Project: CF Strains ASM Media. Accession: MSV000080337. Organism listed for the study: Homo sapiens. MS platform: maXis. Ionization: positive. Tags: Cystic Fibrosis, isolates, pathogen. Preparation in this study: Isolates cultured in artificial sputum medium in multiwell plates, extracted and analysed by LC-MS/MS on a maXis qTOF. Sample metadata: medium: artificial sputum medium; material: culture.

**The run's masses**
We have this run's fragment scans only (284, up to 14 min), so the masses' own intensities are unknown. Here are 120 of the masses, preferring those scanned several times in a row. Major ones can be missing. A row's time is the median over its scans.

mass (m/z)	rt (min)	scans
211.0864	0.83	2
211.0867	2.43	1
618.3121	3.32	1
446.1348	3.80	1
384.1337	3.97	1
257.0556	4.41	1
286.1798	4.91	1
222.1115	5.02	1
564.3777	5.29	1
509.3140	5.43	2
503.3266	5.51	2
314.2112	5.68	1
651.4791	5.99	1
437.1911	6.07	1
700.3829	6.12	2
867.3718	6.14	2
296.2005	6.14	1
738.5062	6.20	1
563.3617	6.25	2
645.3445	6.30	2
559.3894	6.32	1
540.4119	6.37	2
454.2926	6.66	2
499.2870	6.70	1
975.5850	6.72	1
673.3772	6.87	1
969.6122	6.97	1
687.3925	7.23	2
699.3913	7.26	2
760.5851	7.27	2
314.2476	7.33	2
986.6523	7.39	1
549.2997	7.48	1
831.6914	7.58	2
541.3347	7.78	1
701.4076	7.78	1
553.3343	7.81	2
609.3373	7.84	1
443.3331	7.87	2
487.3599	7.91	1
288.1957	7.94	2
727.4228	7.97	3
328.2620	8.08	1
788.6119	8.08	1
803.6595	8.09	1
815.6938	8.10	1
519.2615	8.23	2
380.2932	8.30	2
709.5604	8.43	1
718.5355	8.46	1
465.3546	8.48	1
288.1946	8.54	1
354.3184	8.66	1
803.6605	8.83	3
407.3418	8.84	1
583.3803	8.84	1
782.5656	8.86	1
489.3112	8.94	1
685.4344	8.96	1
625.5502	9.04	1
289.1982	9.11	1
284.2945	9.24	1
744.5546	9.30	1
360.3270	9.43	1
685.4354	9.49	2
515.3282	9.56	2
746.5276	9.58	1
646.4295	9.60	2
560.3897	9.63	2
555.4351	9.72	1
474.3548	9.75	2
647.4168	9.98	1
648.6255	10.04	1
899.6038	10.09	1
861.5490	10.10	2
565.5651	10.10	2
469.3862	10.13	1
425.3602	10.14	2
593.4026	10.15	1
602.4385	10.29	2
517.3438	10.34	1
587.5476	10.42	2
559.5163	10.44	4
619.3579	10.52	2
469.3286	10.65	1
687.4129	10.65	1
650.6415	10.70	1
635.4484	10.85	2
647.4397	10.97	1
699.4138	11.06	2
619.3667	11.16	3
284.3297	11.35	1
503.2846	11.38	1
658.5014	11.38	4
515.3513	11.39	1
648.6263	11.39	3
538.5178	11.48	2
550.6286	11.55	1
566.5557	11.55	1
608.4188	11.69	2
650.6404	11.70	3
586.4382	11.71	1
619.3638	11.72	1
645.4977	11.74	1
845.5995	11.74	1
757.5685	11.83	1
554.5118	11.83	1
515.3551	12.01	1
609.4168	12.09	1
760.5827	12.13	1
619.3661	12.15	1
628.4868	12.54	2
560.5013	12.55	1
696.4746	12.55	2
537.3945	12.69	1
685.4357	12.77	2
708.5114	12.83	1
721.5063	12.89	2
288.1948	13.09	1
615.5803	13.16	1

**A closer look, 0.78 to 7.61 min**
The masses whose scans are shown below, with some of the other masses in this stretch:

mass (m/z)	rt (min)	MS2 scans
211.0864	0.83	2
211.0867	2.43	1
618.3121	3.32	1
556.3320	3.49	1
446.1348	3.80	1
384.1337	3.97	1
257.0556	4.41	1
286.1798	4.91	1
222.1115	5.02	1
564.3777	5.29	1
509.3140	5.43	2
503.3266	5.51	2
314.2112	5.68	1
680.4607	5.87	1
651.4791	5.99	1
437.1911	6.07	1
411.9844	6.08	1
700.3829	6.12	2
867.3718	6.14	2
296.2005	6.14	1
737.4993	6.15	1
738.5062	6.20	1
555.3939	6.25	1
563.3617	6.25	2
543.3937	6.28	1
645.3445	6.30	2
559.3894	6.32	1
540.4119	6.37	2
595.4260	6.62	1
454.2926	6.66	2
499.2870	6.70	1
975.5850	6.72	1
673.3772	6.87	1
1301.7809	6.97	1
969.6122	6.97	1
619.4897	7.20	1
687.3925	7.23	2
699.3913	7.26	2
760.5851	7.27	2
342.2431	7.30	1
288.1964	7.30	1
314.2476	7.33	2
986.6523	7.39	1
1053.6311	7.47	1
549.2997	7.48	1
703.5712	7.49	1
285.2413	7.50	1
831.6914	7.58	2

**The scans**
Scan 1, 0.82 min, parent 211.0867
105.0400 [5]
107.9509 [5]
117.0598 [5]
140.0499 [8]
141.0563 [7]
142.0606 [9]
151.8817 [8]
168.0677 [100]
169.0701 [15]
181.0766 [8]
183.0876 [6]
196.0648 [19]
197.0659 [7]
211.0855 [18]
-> C13H11N2O+; most likely C13H10N2O as [M+H]+. No structure assigned. A better scan would help confirm this. Confidence 0.82.
Possible structures (probability):
- Pyocyanin, C[n+]1c2ccccc2nc2c([O-])cccc21 as [M+H]+, p=21%
- 1-Methoxyphenazine, COc1cccc2nc3ccccc3nc12 as [M+H]+, p=12%
- C[n+]1c2ccccc2nc2cc(O)ccc21 as [M]+, p=11%
- something else, p=56%
Annotated peaks:
- 140.0499: C10H6N+ loss of C3H5NO
- 181.0766: C12H9N2+ loss of CH2O
- 211.0855: C13H11N2O+ precursor

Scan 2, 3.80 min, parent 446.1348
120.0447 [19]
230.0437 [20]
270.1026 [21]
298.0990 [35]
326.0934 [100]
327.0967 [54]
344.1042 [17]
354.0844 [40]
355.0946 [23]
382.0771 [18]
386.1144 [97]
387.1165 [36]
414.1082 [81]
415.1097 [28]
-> C24H20N3O6+; most likely C24H19N3O6 as [M+H]+. No structure assigned. Confidence 0.73.
Possible structures for C24H19N3O6 [M+H]+ (probability):
- COC(=O)C(=O)c1c(C(=O)OC)nc2[nH]n(-c3ccccc3)c(=O)c2c1Cc1ccccc1, p=18%
- Lycogarbin-A, COC(=O)c1[nH]c(C(=O)OC)c(-c2c[nH]c3ccc(O)cc23)c1-c1c[nH]c2ccc(O)cc12, p=15%
- COC(=O)c1ccccc1Nc1cc2c(cc1Nc1ccccc1C(=O)OC)C(=O)NC2=O, p=5%
- something else, p=62%
Annotated peaks:
- 120.0447: C7H6NO+
- 230.0437: C12H8NO4+
- 270.1026: C18H12N3+
- 326.0934: C20H12N3O2+
- 327.0967: C17H15N2O5+
- 344.1042: C20H14N3O3+
- 386.1144: C22H16N3O4+ loss of C2H4O2
- 414.1082: C23H16N3O5+ loss of CH4O

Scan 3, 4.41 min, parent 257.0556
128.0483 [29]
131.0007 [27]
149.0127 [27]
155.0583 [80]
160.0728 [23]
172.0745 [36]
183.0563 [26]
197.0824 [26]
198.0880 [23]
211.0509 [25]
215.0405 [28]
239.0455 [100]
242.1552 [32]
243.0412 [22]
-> C13H9N2O4+; most likely C13H8N2O4 as [M+H]+. No structure assigned. Some main peaks are unassigned, so the spectrum may be mixed.

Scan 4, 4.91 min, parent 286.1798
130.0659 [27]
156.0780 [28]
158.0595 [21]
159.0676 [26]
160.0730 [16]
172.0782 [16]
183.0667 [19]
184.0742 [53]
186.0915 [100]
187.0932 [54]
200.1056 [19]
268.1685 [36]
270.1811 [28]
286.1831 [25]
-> Precursor loses H2O to 268.1685. By mass alone: 130.0659 C9H8N+.

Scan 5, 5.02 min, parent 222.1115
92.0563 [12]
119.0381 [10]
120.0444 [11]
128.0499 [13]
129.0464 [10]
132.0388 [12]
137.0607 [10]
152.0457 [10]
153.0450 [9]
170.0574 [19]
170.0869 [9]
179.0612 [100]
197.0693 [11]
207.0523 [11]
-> Tentative composition C12H16NO3+. A better scan would help confirm this. Some main peaks are unassigned, so the spectrum may be mixed.

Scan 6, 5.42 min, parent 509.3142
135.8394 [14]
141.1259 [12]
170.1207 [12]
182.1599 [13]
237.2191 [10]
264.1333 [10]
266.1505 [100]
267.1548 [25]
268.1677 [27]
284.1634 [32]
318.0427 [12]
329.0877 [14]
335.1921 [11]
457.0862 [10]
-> Ion formula C32H42N2NaO2+; adduct and structure open. Another ion of the same compound would help confirm this. Confidence 0.96.
Annotated peaks:
- 237.2191: C14H30NaO+
- 266.1505: C16H21NNaO+

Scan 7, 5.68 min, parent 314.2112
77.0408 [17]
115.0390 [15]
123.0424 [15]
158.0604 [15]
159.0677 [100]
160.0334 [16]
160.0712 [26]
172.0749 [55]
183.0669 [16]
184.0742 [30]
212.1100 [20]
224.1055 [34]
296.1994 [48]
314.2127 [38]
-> Ion formula C20H28NO2+; adduct and structure open. Some main peaks are unassigned, so the spectrum may be mixed.

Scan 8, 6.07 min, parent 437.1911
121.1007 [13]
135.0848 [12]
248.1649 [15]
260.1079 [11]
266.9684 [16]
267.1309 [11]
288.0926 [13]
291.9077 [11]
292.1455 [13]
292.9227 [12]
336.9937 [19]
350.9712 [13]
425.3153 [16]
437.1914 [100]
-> Tentative composition C24H30NaO6+. A better scan would help confirm this. Some main peaks are unassigned, so the spectrum may be mixed.

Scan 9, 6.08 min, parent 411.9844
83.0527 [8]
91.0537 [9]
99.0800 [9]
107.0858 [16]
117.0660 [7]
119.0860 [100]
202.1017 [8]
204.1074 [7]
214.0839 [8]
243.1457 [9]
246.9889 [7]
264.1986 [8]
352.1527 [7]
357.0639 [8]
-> By mass alone: 119.0860 C9H11+, 107.0858 C8H11+.

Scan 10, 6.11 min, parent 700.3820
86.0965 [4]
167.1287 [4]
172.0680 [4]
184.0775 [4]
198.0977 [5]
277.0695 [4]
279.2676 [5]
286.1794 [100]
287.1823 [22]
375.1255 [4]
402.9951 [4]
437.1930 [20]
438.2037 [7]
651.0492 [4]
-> Not annotated.

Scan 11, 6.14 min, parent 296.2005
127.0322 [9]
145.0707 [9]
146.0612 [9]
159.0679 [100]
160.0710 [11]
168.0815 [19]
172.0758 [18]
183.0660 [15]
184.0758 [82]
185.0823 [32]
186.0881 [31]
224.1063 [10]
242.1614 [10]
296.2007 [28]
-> Tentative formulas, best first: C20H26NO+ 0.81. The first would be C20H25NO as [M+H]+. Assuming C20H26NO+: fragment formulas: 224.1063 C15H14NO+, 184.0758 C12H10NO+, 172.0758 C11H10NO+, 168.0815 C12H10N+, 146.0612 C9H8NO+.

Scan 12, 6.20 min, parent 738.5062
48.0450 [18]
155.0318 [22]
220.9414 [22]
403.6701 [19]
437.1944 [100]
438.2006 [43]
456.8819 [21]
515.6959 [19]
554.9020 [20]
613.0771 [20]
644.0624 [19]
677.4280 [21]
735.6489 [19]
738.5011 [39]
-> Tentative composition C41H73NO8P+. A better scan would help confirm this.

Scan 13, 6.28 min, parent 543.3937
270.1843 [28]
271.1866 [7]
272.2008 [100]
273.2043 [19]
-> Tentative composition C36H51N2O2+. Confidence 0.82.
Annotated peaks:
- 270.1843: C18H24NO+
- 272.2008: C18H26NO+

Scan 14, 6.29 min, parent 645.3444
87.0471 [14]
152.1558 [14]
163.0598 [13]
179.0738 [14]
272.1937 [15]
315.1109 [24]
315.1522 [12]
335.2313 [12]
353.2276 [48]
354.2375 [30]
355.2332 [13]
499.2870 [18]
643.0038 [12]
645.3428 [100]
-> Tentative composition C30H54NaO13+. A better scan would help confirm this.

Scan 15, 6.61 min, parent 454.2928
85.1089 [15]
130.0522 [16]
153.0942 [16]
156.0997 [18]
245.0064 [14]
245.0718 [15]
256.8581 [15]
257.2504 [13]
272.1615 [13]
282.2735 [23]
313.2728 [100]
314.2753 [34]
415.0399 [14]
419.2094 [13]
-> [M+H]+ of LPE 16:0, C21H44NO7P (rule-based lipid annotation). Branching and the place of the chain on the backbone are not determined.
Annotated peaks:
- 272.1615: C10H27NO5P+
- 313.2728: C19H37O3+

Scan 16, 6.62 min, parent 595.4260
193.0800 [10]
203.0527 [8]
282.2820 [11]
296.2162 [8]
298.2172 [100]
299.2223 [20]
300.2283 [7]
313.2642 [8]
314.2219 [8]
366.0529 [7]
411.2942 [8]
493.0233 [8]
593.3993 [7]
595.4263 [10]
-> Tentative composition C40H55N2O2+. A better scan would help confirm this. Confidence 0.79.
Annotated peaks:
- 298.2172: C20H28NO+
- 313.2642: C21H33N2+
- 595.4263: C40H55N2O2+ precursor

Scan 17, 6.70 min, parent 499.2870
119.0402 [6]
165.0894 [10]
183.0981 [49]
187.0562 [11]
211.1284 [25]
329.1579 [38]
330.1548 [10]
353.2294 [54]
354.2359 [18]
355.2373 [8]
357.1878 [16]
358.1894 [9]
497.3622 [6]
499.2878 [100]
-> [M+Na]+ of C24H44O9; a weak lead is CCCCCCCC(CC(=O)O)OC(=O)CC(CCCCC)OC1OC(C)C(O)C(O)C1O or something close to it. Confidence 0.52. Class: Fatty Acyls.
Possible structures for C24H44O9 [M+Na]+ (probability):
- CCCCCCCC(CC(=O)O)OC(=O)CC(CCCCC)OC1OC(C)C(O)C(O)C1O, p=14%
- CCCCCCCC(CC(=O)OC(CCCCC)CC(=O)O)OC1OC(C)C(O)C(O)C1O (in silico), p=5%
- something else, p=81%
Annotated peaks:
- 165.0894: C8H14NaO2+
- 183.0981: C8H16NaO3+
- 187.0562: C6H12NaO5+
- 353.2294: C18H34NaO5+
- 499.2878: C24H44NaO9+ precursor

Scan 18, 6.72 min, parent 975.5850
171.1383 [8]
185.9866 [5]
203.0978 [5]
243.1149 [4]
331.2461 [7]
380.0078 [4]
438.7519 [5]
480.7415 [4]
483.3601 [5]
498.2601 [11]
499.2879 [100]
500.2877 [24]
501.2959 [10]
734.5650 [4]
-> Appears at about the same time as scan 17, and the two masses fit one molecule, C24H44O9, as [M+Na]+ there and [2M+Na]+ here. [2M+Na]+ of C24H44O9; a weak lead is CCCCCCCC(CC(=O)O)OC(=O)CC(CCCCC)OC1OC(C)C(O)C(O)C1O or something close to it. Another ion of the same compound would help confirm this. Confidence 0.52.
Annotated peaks:
- 171.1383: C10H19O2+
- 331.2461: C18H35O5+

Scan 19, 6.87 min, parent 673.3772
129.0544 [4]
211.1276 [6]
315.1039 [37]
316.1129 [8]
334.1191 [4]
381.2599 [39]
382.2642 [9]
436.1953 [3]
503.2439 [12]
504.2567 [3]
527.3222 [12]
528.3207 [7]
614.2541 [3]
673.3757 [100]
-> [M+Na]+ of C32H58O13; a weak lead is Rha-Rha-C10-C10, CCCCCCCC(CC(=O)O)OC(=O)CC(CCCCCCC)OC1OC(C)C(O)C(O)C1OC1OC(C)C(O)C(O)C1O or something close to it. Confidence 0.63.
Annotated peaks:
- 129.0544: C6H9O3+
- 381.2599: C20H38NaO5+
- 503.2439: C22H40NaO11+
- 673.3757: C32H58NaO13+ precursor

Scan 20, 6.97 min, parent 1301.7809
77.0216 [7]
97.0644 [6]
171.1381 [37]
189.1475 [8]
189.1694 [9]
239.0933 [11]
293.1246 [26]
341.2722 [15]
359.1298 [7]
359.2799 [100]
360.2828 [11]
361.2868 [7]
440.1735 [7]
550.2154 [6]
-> C64H117O26+; most likely C64H116O26 as [M+H]+. No structure assigned. A better scan would help confirm this. Confidence 0.75.
Annotated peaks:
- 97.0644: C6H9O+
- 171.1381: C10H19O2+
- 189.1475: C10H21O3+
- 239.0933: C12H15O5+
- 293.1246: C12H21O8+
- 359.1298: C23H19O4+
- 359.2799: C20H39O5+

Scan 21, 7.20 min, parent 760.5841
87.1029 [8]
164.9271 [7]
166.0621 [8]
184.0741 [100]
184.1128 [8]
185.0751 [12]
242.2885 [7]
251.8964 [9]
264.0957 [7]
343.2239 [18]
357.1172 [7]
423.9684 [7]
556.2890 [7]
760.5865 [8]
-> PC 34:1, C42H82NO8P, [M+H]+; phosphatidylcholine by its class-specific fragments.
Annotated peaks:
- 166.0621: C5H13NO3P+
- 184.0741: C5H15NO4P+
- 184.1128: C13H14N+
- 343.2239: C15H36O6P+
- 760.5865: C42H83NO8P+ precursor

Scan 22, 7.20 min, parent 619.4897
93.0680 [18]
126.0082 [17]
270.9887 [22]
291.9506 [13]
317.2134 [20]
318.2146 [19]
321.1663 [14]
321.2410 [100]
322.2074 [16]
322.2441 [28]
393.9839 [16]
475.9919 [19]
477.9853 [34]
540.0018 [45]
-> Ion formula C36H68NaO6+; adduct and structure open. A better scan would help confirm this. Some main peaks are unassigned, so the spectrum may be mixed.

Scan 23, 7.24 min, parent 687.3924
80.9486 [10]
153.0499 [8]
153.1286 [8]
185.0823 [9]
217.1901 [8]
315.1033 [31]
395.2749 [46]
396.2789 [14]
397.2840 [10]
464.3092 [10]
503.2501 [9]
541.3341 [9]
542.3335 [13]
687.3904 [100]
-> Tentative composition C33H60NaO13+. Confidence 0.76.
Possible structures for C33H60O13 [M+Na]+ (probability):
- CCCCCCCC(CC(=O)O)OC(=O)CC(CCCCCCC)OC1OC(C)C(O)C(OC2OC(C)C(O)C(O)C2CO)C1O, p=7%
- CCCCCCCC(CC(=O)OC)OC(=O)CC(CCCCCCC)OC1OC(C)C(O)C(O)C1OC1OC(C)C(O)C(O)C1O (in silico), p=3%
- something else, p=90%
Annotated peaks:
- 153.1286: C10H17O+
- 185.0823: C9H13O4+
- 395.2749: C21H40NaO5+
- 541.3341: C27H50NaO9+
- 687.3904: C33H60NaO13+ precursor

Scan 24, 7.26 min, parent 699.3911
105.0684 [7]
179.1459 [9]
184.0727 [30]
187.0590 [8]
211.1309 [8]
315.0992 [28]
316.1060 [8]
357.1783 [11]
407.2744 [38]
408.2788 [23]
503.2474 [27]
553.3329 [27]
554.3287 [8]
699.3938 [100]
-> Tentative formulas, best first: C41H52FN4O5+ 0.35. Precursor loses C6H10O4 to 553.3329.

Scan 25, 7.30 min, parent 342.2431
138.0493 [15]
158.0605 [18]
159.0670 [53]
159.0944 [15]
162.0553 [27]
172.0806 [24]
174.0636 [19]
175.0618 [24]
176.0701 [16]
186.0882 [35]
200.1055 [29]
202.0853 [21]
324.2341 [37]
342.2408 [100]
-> Ion formula C22H32NO2+; adduct and structure open.

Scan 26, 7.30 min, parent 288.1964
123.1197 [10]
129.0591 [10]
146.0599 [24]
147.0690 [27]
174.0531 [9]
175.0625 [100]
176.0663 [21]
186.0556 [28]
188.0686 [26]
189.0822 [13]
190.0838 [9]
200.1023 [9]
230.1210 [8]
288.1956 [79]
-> Ion formula C18H26NO2+; adduct and structure open. Confidence 0.98.
Annotated peaks:
- 146.0599: C9H8NO+
- 288.1956: C18H26NO2+ precursor

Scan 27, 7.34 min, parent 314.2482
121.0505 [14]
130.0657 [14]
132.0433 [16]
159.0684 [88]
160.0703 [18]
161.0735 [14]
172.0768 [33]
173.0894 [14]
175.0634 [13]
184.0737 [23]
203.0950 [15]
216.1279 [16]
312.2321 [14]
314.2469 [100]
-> Tentative composition C21H32NO+.

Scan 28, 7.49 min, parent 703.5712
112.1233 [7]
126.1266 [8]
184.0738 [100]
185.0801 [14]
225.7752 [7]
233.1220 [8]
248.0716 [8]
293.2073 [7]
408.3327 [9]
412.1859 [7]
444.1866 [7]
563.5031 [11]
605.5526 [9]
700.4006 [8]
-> [M+H]+ of SM 34:1;O2, C39H79N2O6P (rule-based lipid annotation).
Annotated peaks:
- 126.1266: C8H16N+
- 184.0738: C5H15NO4P+

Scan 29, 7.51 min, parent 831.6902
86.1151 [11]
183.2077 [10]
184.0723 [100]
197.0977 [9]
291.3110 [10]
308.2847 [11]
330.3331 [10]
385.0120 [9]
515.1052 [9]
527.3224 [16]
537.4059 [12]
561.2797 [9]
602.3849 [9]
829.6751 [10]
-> Tentatively the lipid SM 42:0;O4 (C47H97N2O8P, [M+H-H2O]+). A better scan would help confirm this. Confidence 0.69.
Annotated peaks:
- 184.0723: C5H15NO4P+
- 197.0977: C14H13O+
- 537.4059: C27H58N2O6P+

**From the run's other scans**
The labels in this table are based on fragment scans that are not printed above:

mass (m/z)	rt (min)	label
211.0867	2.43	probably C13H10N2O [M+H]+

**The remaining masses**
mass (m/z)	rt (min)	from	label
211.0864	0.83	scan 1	probably C13H10N2O [M+H]+
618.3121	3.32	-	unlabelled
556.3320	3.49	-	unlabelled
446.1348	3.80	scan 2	probably C24H19N3O6 [M+H]+
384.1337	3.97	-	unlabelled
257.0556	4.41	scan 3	probably C13H8N2O4 [M+H]+ (the spectrum may be mixed)
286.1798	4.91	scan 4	unlabelled
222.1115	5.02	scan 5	tentatively C12H16NO3+ (the spectrum may be mixed)
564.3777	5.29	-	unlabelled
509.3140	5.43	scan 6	probably C32H42N2NaO2+
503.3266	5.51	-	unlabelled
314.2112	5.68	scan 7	probably C20H28NO2+ (the spectrum may be mixed)
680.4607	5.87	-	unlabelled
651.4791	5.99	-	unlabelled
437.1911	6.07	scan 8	tentatively C24H30NaO6+ (the spectrum may be mixed)
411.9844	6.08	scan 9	unlabelled
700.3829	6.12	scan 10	unlabelled
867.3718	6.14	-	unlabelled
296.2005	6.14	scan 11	unlabelled
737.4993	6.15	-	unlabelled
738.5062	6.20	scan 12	tentatively C41H73NO8P+
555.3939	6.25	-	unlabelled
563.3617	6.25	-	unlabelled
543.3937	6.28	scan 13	tentatively C36H51N2O2+
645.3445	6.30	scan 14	tentatively C30H54NaO13+
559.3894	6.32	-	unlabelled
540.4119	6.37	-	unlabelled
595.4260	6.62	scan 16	tentatively C40H55N2O2+
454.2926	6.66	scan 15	LPE 16:0, C21H44NO7P [M+H]+
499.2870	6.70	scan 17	tentatively CCCCCCCC(CC(=O)O)OC(=O)CC(CCCCC)OC1OC(C)C(O)C(O)C1O or an isomer, C24H44O9 [M+Na]+
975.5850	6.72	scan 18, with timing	probably [2M+Na]+ of the molecule that gives 499.2870 (C24H44O9)
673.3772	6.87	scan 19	tentatively Rha-Rha-C10-C10 or an isomer, C32H58O13 [M+Na]+
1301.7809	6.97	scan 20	probably C64H116O26 [M+H]+
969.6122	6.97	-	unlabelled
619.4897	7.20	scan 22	probably C36H68NaO6+ (the spectrum may be mixed)
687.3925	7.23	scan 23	tentatively C33H60NaO13+
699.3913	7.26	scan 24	unlabelled
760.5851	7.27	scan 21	PC 34:1, C42H82NO8P [M+H]+
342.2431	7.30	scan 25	probably C22H32NO2+
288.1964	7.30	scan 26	C18H26NO2+
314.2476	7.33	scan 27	tentatively C21H32NO+
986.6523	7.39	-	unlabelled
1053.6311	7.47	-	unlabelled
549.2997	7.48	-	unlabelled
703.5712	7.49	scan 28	SM 34:1;O2, C39H79N2O6P [M+H]+
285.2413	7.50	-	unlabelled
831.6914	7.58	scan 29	tentatively SM 42:0;O4, C47H97N2O8P [M+H-H2O]+

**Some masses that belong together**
- At 6.70 min, 2 masses probably come from one molecule, tentatively CCCCCCCC(CC(=O)O)OC(=O)CC(CCCCC)OC1OC(C)C(O)C(O)C1O or an isomer (C24H44O9): 499.2870 [M+Na]+ and 975.5850 [2M+Na]+.